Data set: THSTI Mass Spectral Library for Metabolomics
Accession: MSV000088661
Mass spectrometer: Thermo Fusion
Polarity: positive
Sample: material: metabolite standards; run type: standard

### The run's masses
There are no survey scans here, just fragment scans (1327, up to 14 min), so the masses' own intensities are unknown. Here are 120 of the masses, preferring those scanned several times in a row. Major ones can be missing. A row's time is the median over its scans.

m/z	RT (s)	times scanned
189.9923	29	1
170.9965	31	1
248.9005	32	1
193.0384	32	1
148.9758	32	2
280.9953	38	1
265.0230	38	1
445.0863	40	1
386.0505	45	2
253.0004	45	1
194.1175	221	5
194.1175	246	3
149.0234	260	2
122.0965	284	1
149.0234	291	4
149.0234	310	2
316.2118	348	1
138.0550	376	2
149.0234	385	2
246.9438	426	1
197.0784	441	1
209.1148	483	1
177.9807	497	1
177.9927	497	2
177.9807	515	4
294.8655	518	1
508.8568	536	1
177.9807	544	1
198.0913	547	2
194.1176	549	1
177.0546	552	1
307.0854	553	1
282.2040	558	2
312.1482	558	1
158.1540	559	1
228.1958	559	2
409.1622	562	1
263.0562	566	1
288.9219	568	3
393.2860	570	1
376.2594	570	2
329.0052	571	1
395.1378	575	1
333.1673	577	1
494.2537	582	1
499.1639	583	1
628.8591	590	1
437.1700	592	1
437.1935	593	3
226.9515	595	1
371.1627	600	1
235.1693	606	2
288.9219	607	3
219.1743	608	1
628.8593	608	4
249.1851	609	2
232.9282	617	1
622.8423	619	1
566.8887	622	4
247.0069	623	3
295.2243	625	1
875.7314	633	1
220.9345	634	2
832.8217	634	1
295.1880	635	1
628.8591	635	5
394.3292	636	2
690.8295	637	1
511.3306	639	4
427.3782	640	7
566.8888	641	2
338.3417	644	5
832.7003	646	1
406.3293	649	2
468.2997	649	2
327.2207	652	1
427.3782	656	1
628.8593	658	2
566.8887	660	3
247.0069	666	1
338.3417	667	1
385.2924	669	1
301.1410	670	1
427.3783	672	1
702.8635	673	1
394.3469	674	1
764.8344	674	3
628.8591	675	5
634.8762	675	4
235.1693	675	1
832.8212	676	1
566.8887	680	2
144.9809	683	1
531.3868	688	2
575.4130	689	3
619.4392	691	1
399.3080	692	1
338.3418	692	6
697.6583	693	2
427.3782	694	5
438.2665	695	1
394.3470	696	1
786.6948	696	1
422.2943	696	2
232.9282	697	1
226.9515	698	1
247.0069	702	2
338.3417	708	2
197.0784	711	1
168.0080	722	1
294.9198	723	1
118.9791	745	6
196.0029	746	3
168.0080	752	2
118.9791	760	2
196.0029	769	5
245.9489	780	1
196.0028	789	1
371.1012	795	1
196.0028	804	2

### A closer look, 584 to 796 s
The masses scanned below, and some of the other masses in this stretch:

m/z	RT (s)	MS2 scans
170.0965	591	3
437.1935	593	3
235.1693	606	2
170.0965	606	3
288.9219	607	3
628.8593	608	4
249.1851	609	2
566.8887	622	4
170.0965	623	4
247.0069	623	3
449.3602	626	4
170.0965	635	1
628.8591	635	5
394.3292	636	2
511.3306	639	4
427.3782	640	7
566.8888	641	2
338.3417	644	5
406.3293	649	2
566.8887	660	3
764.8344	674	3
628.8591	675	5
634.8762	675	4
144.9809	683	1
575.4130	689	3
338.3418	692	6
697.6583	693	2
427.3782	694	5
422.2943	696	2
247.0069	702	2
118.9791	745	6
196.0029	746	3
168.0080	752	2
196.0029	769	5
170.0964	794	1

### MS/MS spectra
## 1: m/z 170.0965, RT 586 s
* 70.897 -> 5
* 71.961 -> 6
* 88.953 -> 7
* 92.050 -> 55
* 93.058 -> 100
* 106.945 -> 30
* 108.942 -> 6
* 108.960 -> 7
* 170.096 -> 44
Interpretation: Composition C12H12N+; not identified further. Estimated probability 1.00. Likely class: Benzene and substituted derivatives.
Peak formulas, by exact mass: 92.050: C6H6N+ (C6H6 lost); 93.058: C6H7N+•; 170.096: precursor

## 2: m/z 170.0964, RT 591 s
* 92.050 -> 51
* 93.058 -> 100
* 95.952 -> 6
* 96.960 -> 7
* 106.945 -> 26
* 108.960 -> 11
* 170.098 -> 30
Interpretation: Composition C12H12N+; not identified further. Estimated probability 1.00. Likely class: Benzene and substituted derivatives.
Peak formulas, by exact mass: 92.050: C6H6N+ (C6H6 lost); 93.058: C6H7N+•; 170.098: precursor

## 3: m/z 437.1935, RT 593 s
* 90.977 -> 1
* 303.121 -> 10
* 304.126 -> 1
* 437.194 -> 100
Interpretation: Composition C24H30NaO6+; not identified further. Estimated probability 0.91.
Peak formulas, by exact mass: 303.121: C15H20NaO5+; 437.194: precursor

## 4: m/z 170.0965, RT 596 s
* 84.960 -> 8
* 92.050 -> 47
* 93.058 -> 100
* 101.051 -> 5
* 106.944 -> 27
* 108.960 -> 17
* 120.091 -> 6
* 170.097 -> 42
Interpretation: Composition C12H12N+; not identified further. Estimated probability 1.00. Likely class: Benzene and substituted derivatives.
Peak formulas, by exact mass: 92.050: C6H6N+ (C6H6 lost); 93.058: C6H7N+•; 170.097: precursor

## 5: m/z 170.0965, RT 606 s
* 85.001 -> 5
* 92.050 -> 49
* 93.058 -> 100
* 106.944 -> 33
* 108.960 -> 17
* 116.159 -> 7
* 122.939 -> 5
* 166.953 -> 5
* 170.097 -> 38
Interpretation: Composition C12H12N+; not identified further. Estimated probability 1.00. Likely class: Benzene and substituted derivatives.
Peak formulas, by exact mass: 92.050: C6H6N+ (C6H6 lost); 93.058: C6H7N+•; 170.097: precursor

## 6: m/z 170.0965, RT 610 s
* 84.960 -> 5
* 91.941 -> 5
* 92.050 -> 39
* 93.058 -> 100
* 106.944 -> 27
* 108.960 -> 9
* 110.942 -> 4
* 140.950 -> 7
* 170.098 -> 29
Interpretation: Composition C12H12N+; not identified further. Estimated probability 1.00. Likely class: Benzene and substituted derivatives.
Peak formulas, by exact mass: 92.050: C6H6N+ (C6H6 lost); 93.058: C6H7N+•; 170.098: precursor

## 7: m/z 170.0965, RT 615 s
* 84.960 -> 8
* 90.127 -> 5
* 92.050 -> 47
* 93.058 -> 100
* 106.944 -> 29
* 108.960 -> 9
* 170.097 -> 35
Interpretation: Composition C12H12N+; not identified further. Estimated probability 1.00. Likely class: Benzene and substituted derivatives.
Peak formulas, by exact mass: 92.050: C6H6N+ (C6H6 lost); 93.058: C6H7N+•; 170.097: precursor

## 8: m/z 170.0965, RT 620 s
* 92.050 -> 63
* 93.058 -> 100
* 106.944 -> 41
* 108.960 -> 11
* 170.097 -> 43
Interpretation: Composition C12H12N+; not identified further. Estimated probability 1.00. Likely class: Benzene and substituted derivatives.
Peak formulas, by exact mass: 92.050: C6H6N+ (C6H6 lost); 93.058: C6H7N+•; 170.097: precursor

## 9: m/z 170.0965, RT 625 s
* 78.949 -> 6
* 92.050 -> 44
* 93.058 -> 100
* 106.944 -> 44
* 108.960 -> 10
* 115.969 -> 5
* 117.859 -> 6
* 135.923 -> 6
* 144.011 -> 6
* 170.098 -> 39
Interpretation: Composition C12H12N+; not identified further. Estimated probability 1.00. Likely class: Benzene and substituted derivatives.
Peak formulas, by exact mass: 92.050: C6H6N+ (C6H6 lost); 93.058: C6H7N+•; 170.098: precursor

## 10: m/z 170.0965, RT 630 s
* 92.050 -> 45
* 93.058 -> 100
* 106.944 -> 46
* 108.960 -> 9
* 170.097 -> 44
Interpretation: Composition C12H12N+; not identified further. Estimated probability 1.00. Likely class: Benzene and substituted derivatives.
Peak formulas, by exact mass: 92.050: C6H6N+ (C6H6 lost); 93.058: C6H7N+•; 170.097: precursor

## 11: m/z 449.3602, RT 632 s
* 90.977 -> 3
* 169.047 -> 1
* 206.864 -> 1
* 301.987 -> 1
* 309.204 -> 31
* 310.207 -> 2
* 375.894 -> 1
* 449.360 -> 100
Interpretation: Ion C26H50NaO4+, likely [M+Na]+ of C26H50O4; structure open. Estimated probability 0.99. Likely class: Fatty Acyls.
Chance of each structure for C26H50O4 [M+Na]+: 0.24 bis(8-methylnonyl) hexanedioate, CC(C)CCCCCCCOC(=O)CCCCC(=O)OCCCCCCCC(C)C; 0.13 bis(2-propylheptyl) hexanedioate, CCCCCC(CCC)COC(=O)CCCCC(=O)OCC(CCC)CCCCC; 0.05 bis(2-ethyloctyl) hexanedioate, CCCCCCC(CC)COC(=O)CCCCC(=O)OCC(CC)CCCCCC; 0.04 bis(5-methyl-2-propan-2-ylhexyl) hexanedioate, CC(C)CCC(COC(=O)CCCCC(=O)OCC(CCC(C)C)C(C)C)C(C)C; 0.54 something else
Peak formulas, by exact mass: 309.204: C16H30NaO4+; 449.360: precursor

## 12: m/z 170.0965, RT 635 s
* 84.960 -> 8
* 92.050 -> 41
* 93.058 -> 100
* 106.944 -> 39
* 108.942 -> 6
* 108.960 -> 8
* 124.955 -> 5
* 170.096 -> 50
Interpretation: Composition C12H12N+; not identified further. Estimated probability 1.00. Likely class: Benzene and substituted derivatives.
Peak formulas, by exact mass: 92.050: C6H6N+ (C6H6 lost); 93.058: C6H7N+•; 170.096: precursor

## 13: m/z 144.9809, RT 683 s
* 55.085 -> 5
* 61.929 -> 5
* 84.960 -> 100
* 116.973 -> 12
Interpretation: Likely inorganic or metal-containing ion. Estimated probability 0.65.

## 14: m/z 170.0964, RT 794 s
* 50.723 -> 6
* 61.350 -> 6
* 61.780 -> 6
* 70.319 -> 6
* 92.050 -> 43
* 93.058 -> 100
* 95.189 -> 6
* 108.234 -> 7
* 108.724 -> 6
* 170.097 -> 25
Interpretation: Composition C12H12N+; not identified further. Estimated probability 1.00.
Peak formulas, by exact mass: 92.050: C6H6N+ (C6H6 lost); 93.058: C6H7N+•; 170.097: precursor

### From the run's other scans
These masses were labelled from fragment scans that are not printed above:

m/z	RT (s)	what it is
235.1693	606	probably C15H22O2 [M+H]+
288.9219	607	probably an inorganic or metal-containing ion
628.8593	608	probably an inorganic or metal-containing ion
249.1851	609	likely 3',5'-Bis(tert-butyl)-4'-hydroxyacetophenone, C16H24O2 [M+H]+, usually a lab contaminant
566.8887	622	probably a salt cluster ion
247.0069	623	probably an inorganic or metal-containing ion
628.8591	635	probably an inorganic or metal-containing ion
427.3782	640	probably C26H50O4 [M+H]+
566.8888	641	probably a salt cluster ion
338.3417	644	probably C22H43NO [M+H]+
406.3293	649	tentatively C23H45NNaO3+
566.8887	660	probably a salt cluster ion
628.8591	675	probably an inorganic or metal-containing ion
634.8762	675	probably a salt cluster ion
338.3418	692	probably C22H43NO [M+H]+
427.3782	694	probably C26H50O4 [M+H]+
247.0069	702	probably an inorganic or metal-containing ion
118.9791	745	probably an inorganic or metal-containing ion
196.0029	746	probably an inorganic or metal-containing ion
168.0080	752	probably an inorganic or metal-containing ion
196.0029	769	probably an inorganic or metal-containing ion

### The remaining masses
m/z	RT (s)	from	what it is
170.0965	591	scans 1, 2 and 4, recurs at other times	C12H12N+ (perhaps background, or a peak's tail)
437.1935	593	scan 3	C24H30NaO6+
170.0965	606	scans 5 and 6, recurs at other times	C12H12N+ (perhaps background, or a peak's tail)
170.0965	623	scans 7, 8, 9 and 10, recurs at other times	C12H12N+ (perhaps background, or a peak's tail)
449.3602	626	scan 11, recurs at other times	probably C26H50O4 [M+Na]+ (perhaps background, or a peak's tail)
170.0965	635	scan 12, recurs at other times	C12H12N+ (perhaps background, or a peak's tail)
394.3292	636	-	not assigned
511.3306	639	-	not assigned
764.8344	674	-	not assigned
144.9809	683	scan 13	probably an inorganic or metal-containing ion
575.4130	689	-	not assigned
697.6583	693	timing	probably [2M+Na]+ of the molecule that gives 338.3418 (C22H43NO)
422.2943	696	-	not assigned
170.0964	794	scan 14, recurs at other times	C12H12N+ (perhaps background, or a peak's tail)

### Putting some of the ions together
- At 692 s, 2 masses probably come from one molecule, C22H43NO: 338.3418 [M+H]+ and 697.6583 [2M+Na]+.